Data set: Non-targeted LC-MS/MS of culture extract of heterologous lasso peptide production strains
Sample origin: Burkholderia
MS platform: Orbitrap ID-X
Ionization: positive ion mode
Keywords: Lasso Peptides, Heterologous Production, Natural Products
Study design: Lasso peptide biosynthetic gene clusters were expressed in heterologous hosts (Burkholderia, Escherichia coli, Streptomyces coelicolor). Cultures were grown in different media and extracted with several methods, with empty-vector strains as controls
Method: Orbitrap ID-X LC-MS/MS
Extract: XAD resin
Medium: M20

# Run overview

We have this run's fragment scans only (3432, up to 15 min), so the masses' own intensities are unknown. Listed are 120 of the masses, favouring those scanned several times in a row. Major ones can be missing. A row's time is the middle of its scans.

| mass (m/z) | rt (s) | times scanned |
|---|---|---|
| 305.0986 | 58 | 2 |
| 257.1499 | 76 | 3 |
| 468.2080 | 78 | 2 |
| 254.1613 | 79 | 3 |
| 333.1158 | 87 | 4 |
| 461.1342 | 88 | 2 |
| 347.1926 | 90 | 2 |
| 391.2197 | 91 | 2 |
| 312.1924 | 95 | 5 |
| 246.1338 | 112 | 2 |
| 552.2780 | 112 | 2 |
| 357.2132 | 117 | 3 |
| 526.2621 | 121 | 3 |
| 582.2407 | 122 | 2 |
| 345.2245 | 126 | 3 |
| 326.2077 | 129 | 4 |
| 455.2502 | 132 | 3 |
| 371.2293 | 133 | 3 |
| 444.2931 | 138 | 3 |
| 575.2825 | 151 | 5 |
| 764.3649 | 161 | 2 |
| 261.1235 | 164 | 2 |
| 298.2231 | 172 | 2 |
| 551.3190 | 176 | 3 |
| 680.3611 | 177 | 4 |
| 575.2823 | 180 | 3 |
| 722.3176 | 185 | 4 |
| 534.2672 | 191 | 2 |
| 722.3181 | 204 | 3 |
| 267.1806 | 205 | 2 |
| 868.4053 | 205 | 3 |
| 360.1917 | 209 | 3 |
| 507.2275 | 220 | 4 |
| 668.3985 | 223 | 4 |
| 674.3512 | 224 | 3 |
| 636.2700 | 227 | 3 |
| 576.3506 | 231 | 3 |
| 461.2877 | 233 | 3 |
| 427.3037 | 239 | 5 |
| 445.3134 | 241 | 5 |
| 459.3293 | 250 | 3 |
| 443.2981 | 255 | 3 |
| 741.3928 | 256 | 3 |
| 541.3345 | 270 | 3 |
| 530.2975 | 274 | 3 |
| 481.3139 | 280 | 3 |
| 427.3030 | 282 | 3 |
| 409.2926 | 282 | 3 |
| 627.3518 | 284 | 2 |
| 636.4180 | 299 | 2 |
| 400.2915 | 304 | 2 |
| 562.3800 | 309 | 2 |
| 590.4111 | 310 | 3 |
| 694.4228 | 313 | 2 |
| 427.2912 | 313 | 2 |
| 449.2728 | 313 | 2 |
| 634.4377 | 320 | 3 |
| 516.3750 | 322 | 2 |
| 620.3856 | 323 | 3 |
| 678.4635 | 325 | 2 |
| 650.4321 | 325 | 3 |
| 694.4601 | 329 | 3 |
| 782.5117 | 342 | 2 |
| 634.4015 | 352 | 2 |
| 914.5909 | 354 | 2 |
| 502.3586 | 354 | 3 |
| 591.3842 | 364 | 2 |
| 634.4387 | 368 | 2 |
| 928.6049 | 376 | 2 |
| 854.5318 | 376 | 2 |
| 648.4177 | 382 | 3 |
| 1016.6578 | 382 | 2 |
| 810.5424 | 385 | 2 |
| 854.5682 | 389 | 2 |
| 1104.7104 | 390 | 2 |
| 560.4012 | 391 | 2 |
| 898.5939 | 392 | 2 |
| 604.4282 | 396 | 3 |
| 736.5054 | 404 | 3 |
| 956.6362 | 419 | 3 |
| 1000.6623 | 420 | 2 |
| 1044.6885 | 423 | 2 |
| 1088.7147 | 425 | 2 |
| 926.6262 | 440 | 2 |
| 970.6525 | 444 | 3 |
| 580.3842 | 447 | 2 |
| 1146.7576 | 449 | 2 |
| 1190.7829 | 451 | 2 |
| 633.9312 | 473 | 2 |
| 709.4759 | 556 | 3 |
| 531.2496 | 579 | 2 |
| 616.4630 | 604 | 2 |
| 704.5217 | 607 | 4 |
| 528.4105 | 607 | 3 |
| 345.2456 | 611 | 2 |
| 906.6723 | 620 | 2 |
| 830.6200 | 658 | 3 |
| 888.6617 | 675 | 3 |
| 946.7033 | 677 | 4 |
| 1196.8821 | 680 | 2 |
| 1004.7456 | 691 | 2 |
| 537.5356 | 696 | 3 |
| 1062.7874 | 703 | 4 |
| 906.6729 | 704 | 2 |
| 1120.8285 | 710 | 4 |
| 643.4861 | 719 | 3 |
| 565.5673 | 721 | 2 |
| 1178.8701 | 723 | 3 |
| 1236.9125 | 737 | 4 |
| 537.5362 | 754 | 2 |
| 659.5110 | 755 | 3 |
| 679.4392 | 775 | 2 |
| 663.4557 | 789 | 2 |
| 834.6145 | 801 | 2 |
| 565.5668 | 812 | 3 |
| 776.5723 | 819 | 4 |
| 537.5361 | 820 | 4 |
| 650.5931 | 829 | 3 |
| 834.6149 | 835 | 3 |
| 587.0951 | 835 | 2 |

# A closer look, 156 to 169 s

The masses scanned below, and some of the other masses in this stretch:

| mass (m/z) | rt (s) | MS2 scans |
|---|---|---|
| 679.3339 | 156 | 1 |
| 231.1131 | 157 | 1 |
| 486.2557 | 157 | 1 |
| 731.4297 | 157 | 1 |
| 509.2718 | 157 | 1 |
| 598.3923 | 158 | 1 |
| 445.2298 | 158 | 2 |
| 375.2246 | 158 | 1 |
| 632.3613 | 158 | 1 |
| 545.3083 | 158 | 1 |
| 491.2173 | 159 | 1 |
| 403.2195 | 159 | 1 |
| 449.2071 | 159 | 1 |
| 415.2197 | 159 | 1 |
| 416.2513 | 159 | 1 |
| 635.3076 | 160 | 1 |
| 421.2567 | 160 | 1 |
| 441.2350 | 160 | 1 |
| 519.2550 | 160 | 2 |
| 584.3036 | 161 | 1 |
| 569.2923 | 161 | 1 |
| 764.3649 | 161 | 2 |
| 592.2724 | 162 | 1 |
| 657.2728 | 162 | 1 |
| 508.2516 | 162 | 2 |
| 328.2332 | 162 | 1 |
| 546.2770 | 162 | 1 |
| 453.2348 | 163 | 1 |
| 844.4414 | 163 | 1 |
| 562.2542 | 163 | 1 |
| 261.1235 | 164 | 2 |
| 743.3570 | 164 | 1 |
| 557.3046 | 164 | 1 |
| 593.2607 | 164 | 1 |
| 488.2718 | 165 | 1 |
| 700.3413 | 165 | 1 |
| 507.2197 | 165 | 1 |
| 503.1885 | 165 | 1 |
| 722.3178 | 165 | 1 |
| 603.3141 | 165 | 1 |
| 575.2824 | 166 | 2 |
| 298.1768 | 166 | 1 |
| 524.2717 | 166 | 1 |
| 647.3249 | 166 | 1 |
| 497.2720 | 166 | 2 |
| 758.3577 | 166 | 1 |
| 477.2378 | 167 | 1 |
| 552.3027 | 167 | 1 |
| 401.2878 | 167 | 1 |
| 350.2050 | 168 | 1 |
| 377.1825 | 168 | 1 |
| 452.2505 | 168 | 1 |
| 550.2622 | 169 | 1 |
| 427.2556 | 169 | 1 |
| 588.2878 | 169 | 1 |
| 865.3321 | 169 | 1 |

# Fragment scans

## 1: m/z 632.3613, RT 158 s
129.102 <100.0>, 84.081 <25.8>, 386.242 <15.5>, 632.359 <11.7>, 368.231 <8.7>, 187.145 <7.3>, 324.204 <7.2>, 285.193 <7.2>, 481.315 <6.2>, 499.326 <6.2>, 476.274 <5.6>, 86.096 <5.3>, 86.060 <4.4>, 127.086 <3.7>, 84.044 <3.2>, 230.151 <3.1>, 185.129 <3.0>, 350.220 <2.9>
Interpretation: By mass alone: 129.102 C6H13N2O+, 86.096 C5H12N+, 84.081 C5H10N+. Often a marker: 84.081 (lysine or pipecolate immonium); isomers are possible.

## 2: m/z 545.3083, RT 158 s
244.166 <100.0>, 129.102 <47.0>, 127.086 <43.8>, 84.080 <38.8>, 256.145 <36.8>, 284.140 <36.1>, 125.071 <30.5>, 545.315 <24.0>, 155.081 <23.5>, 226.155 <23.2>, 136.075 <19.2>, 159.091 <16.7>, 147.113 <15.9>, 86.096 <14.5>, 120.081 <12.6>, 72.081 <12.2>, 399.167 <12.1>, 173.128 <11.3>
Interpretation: Tentative composition C27H41N6O6+.
Assigned peaks: 72.081 C4H10N+; 84.080 C5H10N+; 86.096 C5H12N+; 120.081 C8H10N+; 125.071 C6H9N2O+; 127.086 C6H11N2O+; 129.102 C6H13N2O+; 136.075 C8H10NO+; 147.113 C6H15N2O2+; 155.081 C7H11N2O2+; 159.091 C10H11N2+; 173.128 C8H17N2O2+; 226.155 C11H20N3O2+; 244.166 C11H22N3O3+; 256.145 C15H18N3O+; 284.140 C16H18N3O2+

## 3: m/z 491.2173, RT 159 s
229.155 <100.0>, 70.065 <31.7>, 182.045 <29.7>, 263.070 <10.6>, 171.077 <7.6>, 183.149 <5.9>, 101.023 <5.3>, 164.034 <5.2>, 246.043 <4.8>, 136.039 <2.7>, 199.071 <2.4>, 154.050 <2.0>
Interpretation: The ion is C20H35N4O8S+.
Assigned peaks: 70.065 C4H8N+; 101.023 C4H5O3+; 164.034 C8H6NO3+; 171.077 C7H11N2O3+; 182.045 C8H8NO4+; 183.149 C10H19N2O+; 229.155 C11H21N2O3+; 246.043 C9H12NO5S+

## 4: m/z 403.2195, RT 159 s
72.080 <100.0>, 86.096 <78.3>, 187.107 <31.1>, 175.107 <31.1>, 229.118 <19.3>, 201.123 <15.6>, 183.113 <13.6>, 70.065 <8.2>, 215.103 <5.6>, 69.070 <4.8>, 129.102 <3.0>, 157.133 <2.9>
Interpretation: Likely formula C17H30N4O7 ([M+H]+, ion C17H31N4O7+).
Assigned peaks: 69.070 C5H9+; 70.065 C4H8N+; 72.080 C4H10N+; 86.096 C5H12N+; 175.107 C7H15N2O3+; 183.113 C9H15N2O2+; 187.107 C8H15N2O3+; 201.123 C9H17N2O3+; 215.103 C9H15N2O4+ (loss of C8H16N2O3); 229.118 C10H17N2O4+ (loss of C7H14N2O3)

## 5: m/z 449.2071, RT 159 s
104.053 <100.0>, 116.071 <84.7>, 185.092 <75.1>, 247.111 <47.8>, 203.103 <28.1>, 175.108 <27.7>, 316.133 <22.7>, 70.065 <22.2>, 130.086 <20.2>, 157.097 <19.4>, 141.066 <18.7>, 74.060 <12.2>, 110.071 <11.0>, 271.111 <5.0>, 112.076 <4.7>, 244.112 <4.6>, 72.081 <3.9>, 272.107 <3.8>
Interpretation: Tentatively CSCCC(NC(=O)C(NC(=O)C(N)C(C)O)C(C)O)C(=O)N1CCCC1C(=O)O or a related isomer (C18H32N4O7S, [M+H]+).
Assigned peaks: 70.065 C4H8N+; 74.060 C3H8NO+; 104.053 C4H10NS+; 110.071 C5H8N3+; 112.076 C6H10NO+; 116.071 C5H10NO2+; 130.086 C6H12NO2+; 141.066 C6H9N2O2+; 157.097 C7H13N2O2+; 175.108 C7H15N2O3+; 185.092 C8H13N2O3+; 203.103 C8H15N2O4+; 247.111 C10H19N2O3S+; 271.111 C12H19N2O3S+ (loss of C6H14N2O4); 316.133 C13H22N3O4S+ (loss of C5H11NO3)

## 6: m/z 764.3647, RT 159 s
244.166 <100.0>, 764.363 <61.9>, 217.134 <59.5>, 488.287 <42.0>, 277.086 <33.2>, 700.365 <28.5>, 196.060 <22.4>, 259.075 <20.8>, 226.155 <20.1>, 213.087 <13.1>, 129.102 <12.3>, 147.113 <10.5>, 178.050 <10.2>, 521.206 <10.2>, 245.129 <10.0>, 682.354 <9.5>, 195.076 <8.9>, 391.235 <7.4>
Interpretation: Likely formula C35H53N7O10S ([M+H]+, ion C35H54N7O10S+).
Assigned peaks: 129.102 C6H13N2O+; 147.113 C6H15N2O2+; 195.076 C9H11N2O3+; 213.087 C9H13N2O4+; 217.134 C13H17N2O+; 226.155 C11H20N3O2+; 244.166 C11H22N3O3+; 245.129 C14H17N2O2+; 391.235 C20H31N4O4+; 521.206 C24H33N4O7S+; 682.354 C34H48N7O8+; 700.365 C34H50N7O9+ (loss of CH4OS); 764.363 C35H54N7O10S+ (precursor)
Chance of each structure for C35H53N7O10S [M+H]+: CS(=O)CCC(NC(=O)C(N)CCC(=O)O)C(=O)N1CCCC1C(=O)NC(Cc1ccccc1)C(=O)N1CCCC1C(=O)NC(CCCCN)C(=O)O (in silico) (23%); not listed (77%)

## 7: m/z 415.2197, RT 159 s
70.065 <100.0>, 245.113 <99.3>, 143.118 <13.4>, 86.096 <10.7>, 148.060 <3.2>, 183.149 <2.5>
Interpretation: Likely formula C18H30N4O7 ([M+H]+, ion C18H31N4O7+).
Assigned peaks: 70.065 C4H8N+; 86.096 C5H12N+; 143.118 C7H15N2O+; 245.113 C10H17N2O5+ (loss of C8H14N2O2)

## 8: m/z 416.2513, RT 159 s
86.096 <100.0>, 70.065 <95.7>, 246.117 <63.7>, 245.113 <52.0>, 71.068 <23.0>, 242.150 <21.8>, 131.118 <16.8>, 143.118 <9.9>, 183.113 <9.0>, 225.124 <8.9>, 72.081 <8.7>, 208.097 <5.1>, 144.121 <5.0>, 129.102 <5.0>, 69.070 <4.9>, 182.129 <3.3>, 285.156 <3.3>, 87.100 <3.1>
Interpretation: Tentative composition C18H34N5O6+.
Assigned peaks: 69.070 C5H9+; 70.065 C4H8N+; 72.081 C4H10N+; 86.096 C5H12N+; 129.102 C6H13N2O+; 131.118 C6H15N2O+; 143.118 C7H15N2O+; 183.113 C9H15N2O2+; 208.097 C11H14NO3+; 225.124 C11H17N2O3+ (loss of C7H17N3O3); 242.150 C11H20N3O3+ (loss of C7H14N2O3); 245.113 C10H17N2O5+ (loss of C8H17N3O)

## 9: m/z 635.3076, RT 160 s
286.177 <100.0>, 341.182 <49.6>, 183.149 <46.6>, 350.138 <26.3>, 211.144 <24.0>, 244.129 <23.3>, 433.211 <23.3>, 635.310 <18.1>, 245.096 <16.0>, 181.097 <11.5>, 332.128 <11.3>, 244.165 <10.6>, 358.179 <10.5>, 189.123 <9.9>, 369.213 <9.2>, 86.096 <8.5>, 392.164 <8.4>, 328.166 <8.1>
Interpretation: By mass alone: 86.096 C5H12N+.

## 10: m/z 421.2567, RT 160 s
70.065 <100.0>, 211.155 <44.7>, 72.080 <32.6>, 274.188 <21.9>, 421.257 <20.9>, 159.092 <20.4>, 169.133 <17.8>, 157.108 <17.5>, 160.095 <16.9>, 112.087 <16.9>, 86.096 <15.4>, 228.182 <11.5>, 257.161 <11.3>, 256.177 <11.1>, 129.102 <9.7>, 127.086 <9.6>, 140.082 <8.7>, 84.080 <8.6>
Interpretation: Likely formula C20H32N6O4 ([M+H]+, ion C20H33N6O4+).
Assigned peaks: 70.065 C4H8N+; 72.080 C4H10N+; 84.080 C5H10N+; 86.096 C5H12N+; 112.087 C5H10N3+; 127.086 C6H11N2O+; 129.102 C6H13N2O+; 140.082 C6H10N3O+; 157.108 C6H13N4O+; 159.092 C10H11N2+; 169.133 C9H17N2O+; 211.155 C10H19N4O+; 228.182 C10H22N5O+ (loss of C10H11NO3); 256.177 C11H22N5O2+ (loss of C9H11NO2); 257.161 C11H21N4O3+ (loss of C9H12N2O); 274.188 C11H24N5O3+ (loss of C9H9NO); 421.257 C20H33N6O4+ (precursor)
Chance of each structure for C20H32N6O4 [M+H]+: Arg-Val-Phe, CC(C)C(NC(=O)C(N)CCCN=C(N)N)C(=O)NC(Cc1ccccc1)C(=O)O (49%); not listed (51%)

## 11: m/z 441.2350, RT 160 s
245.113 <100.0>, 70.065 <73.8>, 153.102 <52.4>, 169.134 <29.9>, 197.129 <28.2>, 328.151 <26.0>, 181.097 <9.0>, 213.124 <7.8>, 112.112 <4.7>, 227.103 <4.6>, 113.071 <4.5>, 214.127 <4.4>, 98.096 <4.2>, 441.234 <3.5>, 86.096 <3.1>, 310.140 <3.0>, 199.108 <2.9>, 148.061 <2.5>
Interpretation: Likely formula C20H32N4O7 ([M+H]+, ion C20H33N4O7+).
Assigned peaks: 70.065 C4H8N+; 98.096 C6H12N+; 112.112 C7H14N+; 113.071 C5H9N2O+; 153.102 C8H13N2O+; 169.134 C9H17N2O+; 181.097 C9H13N2O2+; 197.129 C10H17N2O2+; 213.124 C10H17N2O3+; 227.103 C10H15N2O4+; 245.113 C10H17N2O5+ (loss of C10H16N2O2); 328.151 C14H22N3O6+ (loss of C6H11NO); 441.234 C20H33N4O7+ (precursor)

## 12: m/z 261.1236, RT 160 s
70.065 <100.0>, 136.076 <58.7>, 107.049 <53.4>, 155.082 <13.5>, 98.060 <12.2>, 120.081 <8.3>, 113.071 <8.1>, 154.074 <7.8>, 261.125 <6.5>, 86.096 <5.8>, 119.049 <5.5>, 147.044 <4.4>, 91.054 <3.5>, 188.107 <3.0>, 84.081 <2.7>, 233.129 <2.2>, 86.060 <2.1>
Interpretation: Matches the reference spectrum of cyclo(tyrosyl-prolyl). Formula C14H16N2O3, ion [M+H]+, structure C1CCN2C(=O)C(Cc3ccc(O)cc3)N=C(O)C12.
Assigned peaks: 70.065 C4H8N+ pyrrolinium (proline/pyrrolidine immonium); 98.060 C5H8NO+ (loss of C9H9NO2); 107.049 C7H7O+ hydroxybenzyl; 113.071 C5H9N2O+ (loss of C9H8O2); 119.049 C8H7O+ (loss of C6H10N2O2); 136.076 C8H10NO+ tyrosine immonium; 147.044 C9H7O2+ (loss of C5H10N2O); 155.082 C7H11N2O2+ (*C1N=C(O)C2CCCN2C1=O); 188.107 C12H14NO+ (loss of C2H3NO2); 233.129 C13H17N2O2+ (loss of CO); 261.125 C14H17N2O3+ (precursor)

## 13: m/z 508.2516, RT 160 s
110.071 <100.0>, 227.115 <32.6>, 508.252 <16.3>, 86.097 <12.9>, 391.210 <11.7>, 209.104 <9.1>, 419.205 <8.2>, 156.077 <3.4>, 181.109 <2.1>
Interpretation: Likely formula C22H33N7O7 ([M+H]+, ion C22H34N7O7+).
Assigned peaks: 86.097 C5H12N+; 110.071 C5H8N3+; 209.104 C9H13N4O2+; 227.115 C9H15N4O3+; 508.252 C22H34N7O7+ (precursor)
Chance of each structure for C22H33N7O7 [M+H]+: CCC(C)C(NC(=O)CNC(=O)C1CCC(=O)N1)C(=O)NC(Cc1cnc[nH]1)C(=O)NC(C)C(=O)O (in silico) (21%); not listed (79%)

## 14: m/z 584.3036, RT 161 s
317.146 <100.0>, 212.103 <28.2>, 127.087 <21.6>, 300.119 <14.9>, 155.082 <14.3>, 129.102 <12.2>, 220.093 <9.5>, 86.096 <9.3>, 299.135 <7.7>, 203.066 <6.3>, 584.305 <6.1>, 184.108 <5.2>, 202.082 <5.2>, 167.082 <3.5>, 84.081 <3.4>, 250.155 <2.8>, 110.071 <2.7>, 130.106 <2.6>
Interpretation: By mass alone: 155.082 C7H11N2O2+, 129.102 C6H13N2O+, 127.087 C6H11N2O+, 86.096 C5H12N+.

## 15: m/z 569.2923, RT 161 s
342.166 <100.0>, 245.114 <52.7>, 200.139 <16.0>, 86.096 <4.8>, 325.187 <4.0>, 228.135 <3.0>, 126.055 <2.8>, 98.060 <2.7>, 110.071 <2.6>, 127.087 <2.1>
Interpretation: Tentative composition C25H41N6O9+.
Assigned peaks: 86.096 C5H12N+; 200.139 C9H18N3O2+; 342.166 C15H24N3O6+

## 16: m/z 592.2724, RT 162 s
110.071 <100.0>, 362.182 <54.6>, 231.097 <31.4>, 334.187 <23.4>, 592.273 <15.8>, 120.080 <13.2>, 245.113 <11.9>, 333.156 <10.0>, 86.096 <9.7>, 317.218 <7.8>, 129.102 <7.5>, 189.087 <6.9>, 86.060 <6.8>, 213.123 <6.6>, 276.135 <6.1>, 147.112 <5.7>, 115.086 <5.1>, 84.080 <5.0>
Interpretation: Tentative composition C26H38N7O9+. This scan alone may not settle the call.
Assigned peaks: 84.080 C5H10N+; 86.060 C4H8NO+; 86.096 C5H12N+; 110.071 C5H8N3+; 115.086 C5H11N2O+; 120.080 C8H10N+; 129.102 C6H13N2O+; 147.112 C6H15N2O2+; 189.087 C7H13N2O4+; 213.123 C10H17N2O3+; 231.097 C9H15N2O5+; 245.113 C10H17N2O5+; 276.135 C14H18N3O3+; 317.218 C14H29N4O4+; 592.273 C26H38N7O9+ (precursor)

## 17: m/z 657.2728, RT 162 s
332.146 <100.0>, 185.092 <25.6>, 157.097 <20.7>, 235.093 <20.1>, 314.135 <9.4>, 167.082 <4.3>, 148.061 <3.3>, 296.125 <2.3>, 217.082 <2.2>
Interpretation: The ion is C27H41N6O13+.
Assigned peaks: 157.097 C7H13N2O2+; 167.082 C8H11N2O2+; 185.092 C8H13N2O3+; 314.135 C13H20N3O6+; 332.146 C13H22N3O7+

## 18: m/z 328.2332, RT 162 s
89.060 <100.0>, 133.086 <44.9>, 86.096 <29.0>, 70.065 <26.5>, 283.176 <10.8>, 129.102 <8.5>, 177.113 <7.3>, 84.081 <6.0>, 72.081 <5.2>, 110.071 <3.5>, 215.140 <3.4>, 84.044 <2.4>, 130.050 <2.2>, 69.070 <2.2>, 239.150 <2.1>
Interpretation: The ion is C14H34NO7+. Class: Organooxygen compounds.
Assigned peaks: 89.060 C4H9O2+; 177.113 C8H17O4+; 283.176 C12H27O7+ (loss of C2H7N)

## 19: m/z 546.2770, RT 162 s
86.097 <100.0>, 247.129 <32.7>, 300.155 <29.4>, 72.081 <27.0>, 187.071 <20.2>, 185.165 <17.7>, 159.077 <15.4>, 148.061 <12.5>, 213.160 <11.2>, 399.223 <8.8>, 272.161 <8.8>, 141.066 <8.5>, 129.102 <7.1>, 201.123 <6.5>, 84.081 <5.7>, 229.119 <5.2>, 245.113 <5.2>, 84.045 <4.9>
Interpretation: Likely formula C23H39N5O10 ([M+H]+, ion C23H40N5O10+).
Assigned peaks: 72.081 C4H10N+; 84.045 C4H6NO+; 84.081 C5H10N+; 86.097 C5H12N+; 129.102 C6H13N2O+; 141.066 C6H9N2O2+; 148.061 C5H10NO4+; 159.077 C6H11N2O3+; 185.165 C10H21N2O+; 187.071 C7H11N2O4+; 201.123 C9H17N2O3+; 213.160 C11H21N2O2+; 229.119 C10H17N2O4+; 245.113 C10H17N2O5+; 247.129 C10H19N2O5+; 272.161 C12H22N3O4+; 300.155 C13H22N3O5+
Chance of each structure for C23H39N5O10 [M+H]+: CCC(C)C(NC(=O)C(CCC(=O)O)NC(=O)CN)C(=O)NC(C(=O)NC(CCC(=O)O)C(=O)O)C(C)C (in silico) (13%); not listed (87%)

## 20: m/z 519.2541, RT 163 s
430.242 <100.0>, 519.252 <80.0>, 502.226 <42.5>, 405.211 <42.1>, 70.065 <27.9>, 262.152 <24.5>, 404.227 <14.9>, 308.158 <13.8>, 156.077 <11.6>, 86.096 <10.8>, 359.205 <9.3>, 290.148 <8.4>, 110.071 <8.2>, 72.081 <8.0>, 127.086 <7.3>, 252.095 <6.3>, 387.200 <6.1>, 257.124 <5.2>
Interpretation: Likely formula C22H36N6O7 ([M+Na]+, ion C22H36N6NaO7+).
Assigned peaks: 70.065 C4H8N+; 72.081 C4H10N+; 86.096 C5H12N+; 110.071 C5H8N3+; 127.086 C6H11N2O+; 156.077 C6H10N3O2+; 252.095 C9H15N3NaO4+; 257.124 C10H17N4O4+; 262.152 C12H21N3NaO2+; 290.148 C13H21N3NaO3+; 308.158 C13H23N3NaO4+; 404.227 C18H31N5NaO4+ (loss of C4H5NO3); 430.242 C20H33N5NaO4+ (loss of C2H3NO3); 502.226 C22H33N5NaO7+ (loss of NH3); 519.252 C22H36N6NaO7+ (precursor)

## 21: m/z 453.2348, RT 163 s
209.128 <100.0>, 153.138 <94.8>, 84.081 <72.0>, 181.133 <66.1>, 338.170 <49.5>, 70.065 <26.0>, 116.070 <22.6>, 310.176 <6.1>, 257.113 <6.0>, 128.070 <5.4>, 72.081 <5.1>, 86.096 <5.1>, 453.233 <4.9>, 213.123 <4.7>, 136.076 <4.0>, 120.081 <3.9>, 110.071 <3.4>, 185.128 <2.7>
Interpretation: Likely formula C21H32N4O7 ([M+H]+, ion C21H33N4O7+).
Assigned peaks: 70.065 C4H8N+; 72.081 C4H10N+; 84.081 C5H10N+; 86.096 C5H12N+; 116.070 C5H10NO2+; 128.070 C6H10NO2+; 153.138 C9H17N2+; 181.133 C10H17N2O+; 209.128 C11H17N2O2+; 213.123 C10H17N2O3+; 257.113 C11H17N2O5+ (loss of C10H16N2O2); 310.176 C15H24N3O4+ (loss of C6H9NO3); 338.170 C16H24N3O5+ (loss of C5H9NO2); 453.233 C21H33N4O7+ (precursor)

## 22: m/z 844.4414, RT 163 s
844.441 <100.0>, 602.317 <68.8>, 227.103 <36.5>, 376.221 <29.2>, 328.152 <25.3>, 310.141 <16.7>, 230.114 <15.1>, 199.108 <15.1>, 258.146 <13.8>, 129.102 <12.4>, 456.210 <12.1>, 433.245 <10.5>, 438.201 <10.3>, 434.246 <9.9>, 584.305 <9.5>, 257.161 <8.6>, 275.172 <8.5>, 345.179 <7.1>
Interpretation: Tentative composition C36H62N9O14+.
Assigned peaks: 129.102 C6H13N2O+; 199.108 C9H15N2O3+; 257.161 C11H21N4O3+; 376.221 C16H26N9O2+; 844.441 C36H62N9O14+ (precursor)

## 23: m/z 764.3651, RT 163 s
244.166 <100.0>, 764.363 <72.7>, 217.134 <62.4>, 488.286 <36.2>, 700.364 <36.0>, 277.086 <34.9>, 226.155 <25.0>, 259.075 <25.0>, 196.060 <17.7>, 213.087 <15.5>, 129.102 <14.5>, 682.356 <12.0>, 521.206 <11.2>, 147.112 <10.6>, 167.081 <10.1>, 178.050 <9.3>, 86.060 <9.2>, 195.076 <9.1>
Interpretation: Likely formula C35H53N7O10S ([M+H]+, ion C35H54N7O10S+).
Assigned peaks: 86.060 C4H8NO+; 129.102 C6H13N2O+; 147.112 C6H15N2O2+; 167.081 C8H11N2O2+; 195.076 C9H11N2O3+; 217.134 C13H17N2O+; 226.155 C11H20N3O2+; 244.166 C11H22N3O3+; 521.206 C24H33N4O7S+; 700.364 C34H50N7O9+ (loss of CH4OS); 764.363 C35H54N7O10S+ (precursor)
Chance of each structure for C35H53N7O10S [M+H]+: CS(=O)CCC(NC(=O)C(N)CCC(=O)O)C(=O)N1CCCC1C(=O)NC(Cc1ccccc1)C(=O)N1CCCC1C(=O)NC(CCCCN)C(=O)O (in silico) (23%); not listed (77%)

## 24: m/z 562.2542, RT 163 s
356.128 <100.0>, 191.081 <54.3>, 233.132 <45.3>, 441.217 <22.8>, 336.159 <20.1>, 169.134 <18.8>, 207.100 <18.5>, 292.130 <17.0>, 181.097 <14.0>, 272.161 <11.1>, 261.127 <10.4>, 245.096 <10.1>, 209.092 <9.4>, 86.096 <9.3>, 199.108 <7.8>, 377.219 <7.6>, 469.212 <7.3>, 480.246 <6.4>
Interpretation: Likely formula C23H39N5O9S ([M+H]+, ion C23H40N5O9S+).
Assigned peaks: 86.096 C5H12N+; 169.134 C9H17N2O+; 181.097 C9H13N2O2+; 191.081 C10H11N2O2+; 199.108 C9H15N2O3+; 207.100 C10H13N3O2+•; 209.092 C10H13N2O3+; 272.161 C12H22N3O4+; 292.130 C14H18N3O4+; 356.128 C15H22N3O5S+; 377.219 C19H29N4O4+ (loss of C4H11NO5S); 469.212 C21H33N4O6S+ (loss of C2H7NO3); 480.246 C22H34N5O7+

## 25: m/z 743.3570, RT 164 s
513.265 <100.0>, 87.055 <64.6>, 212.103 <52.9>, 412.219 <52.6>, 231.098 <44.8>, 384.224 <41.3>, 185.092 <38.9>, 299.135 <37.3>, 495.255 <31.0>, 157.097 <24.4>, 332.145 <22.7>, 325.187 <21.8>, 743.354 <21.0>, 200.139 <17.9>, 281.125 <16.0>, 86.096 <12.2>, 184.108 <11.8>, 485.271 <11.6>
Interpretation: By mass alone: 157.097 C7H13N2O2+, 87.055 C3H7N2O+, 86.096 C5H12N+. Ranked ion formulas (unconfirmed): C30H55N4O17+ 0.17.

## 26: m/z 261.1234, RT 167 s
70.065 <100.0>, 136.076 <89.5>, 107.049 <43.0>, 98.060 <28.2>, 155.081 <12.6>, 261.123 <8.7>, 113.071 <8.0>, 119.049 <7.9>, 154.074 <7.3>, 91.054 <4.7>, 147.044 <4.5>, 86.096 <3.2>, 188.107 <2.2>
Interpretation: C14H16N2O3, seen as [M+H]+. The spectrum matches cyclo(tyrosyl-prolyl), O=C1C(Cc2ccc(O)cc2)N=C(O)C2CCCN12 (MSI level 2).
Assigned peaks: 70.065 C4H8N+ pyrrolinium (proline/pyrrolidine immonium); 98.060 C5H8NO+ (loss of C9H9NO2); 107.049 C7H7O+ hydroxybenzyl; 113.071 C5H9N2O+ (loss of C9H8O2); 119.049 C8H7O+ (loss of C6H10N2O2); 136.076 C8H10NO+ tyrosine immonium; 147.044 C9H7O2+ (loss of C5H10N2O); 155.081 C7H11N2O2+ (*C1N=C(O)C2CCCN2C1=O); 188.107 C12H14NO+ (loss of C2H3NO2); 261.123 C14H17N2O3+ (precursor)

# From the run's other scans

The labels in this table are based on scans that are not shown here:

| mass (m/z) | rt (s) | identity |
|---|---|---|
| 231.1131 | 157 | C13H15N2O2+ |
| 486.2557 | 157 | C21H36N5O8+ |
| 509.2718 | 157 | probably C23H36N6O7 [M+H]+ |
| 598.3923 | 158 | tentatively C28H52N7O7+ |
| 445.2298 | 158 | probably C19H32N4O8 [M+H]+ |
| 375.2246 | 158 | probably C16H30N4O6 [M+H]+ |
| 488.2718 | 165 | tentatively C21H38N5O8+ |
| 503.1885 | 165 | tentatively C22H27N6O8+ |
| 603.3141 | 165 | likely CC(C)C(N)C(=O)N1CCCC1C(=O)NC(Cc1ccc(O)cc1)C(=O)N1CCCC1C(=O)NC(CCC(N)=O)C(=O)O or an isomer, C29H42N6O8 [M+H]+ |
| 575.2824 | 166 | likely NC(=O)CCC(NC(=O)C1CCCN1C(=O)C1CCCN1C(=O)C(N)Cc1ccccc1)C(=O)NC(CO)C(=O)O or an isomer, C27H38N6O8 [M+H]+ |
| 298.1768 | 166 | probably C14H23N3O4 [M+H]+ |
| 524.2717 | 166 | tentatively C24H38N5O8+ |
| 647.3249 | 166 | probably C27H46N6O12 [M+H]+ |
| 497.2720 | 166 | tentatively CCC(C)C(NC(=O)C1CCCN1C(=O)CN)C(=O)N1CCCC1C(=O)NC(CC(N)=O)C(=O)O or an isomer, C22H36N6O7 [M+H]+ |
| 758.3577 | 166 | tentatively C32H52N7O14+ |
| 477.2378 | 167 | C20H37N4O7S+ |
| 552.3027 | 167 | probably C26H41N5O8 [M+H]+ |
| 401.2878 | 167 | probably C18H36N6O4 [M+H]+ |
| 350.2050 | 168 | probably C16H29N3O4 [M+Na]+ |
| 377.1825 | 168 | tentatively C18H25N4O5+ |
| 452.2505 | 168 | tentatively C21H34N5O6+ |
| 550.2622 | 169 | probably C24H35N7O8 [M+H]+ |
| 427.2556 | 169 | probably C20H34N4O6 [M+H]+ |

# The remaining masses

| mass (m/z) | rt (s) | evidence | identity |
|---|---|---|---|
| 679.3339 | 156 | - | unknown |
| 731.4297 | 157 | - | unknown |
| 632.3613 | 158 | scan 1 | unknown |
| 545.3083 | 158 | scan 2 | tentatively C27H41N6O6+ |
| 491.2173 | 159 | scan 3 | C20H35N4O8S+ |
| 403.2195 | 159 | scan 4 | probably C17H30N4O7 [M+H]+ |
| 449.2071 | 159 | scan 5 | tentatively CSCCC(NC(=O)C(NC(=O)C(N)C(C)O)C(C)O)C(=O)N1CCCC1C(=O)O or an isomer, C18H32N4O7S [M+H]+ |
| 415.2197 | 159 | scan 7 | probably C18H30N4O7 [M+H]+ |
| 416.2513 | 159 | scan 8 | tentatively C18H34N5O6+ |
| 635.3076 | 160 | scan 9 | unknown |
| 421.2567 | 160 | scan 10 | probably C20H32N6O4 [M+H]+ |
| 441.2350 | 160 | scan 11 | probably C20H32N4O7 [M+H]+ |
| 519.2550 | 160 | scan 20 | probably C22H36N6O7 [M+Na]+ |
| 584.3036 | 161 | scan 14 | unknown |
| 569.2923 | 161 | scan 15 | tentatively C25H41N6O9+ |
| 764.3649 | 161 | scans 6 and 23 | probably C35H53N7O10S [M+H]+ |
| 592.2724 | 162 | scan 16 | tentatively C26H38N7O9+ |
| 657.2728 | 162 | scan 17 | C27H41N6O13+ |
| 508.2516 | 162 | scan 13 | probably C22H33N7O7 [M+H]+ |
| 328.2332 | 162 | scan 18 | C14H34NO7+ |
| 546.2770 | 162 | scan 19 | probably C23H39N5O10 [M+H]+ |
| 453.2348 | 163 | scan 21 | probably C21H32N4O7 [M+H]+ |
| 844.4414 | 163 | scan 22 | tentatively C36H62N9O14+ |
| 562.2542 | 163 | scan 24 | probably C23H39N5O9S [M+H]+ |
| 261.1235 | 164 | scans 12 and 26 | putatively cyclo(tyrosyl-prolyl), C14H16N2O3 [M+H]+ |
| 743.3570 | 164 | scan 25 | unknown |
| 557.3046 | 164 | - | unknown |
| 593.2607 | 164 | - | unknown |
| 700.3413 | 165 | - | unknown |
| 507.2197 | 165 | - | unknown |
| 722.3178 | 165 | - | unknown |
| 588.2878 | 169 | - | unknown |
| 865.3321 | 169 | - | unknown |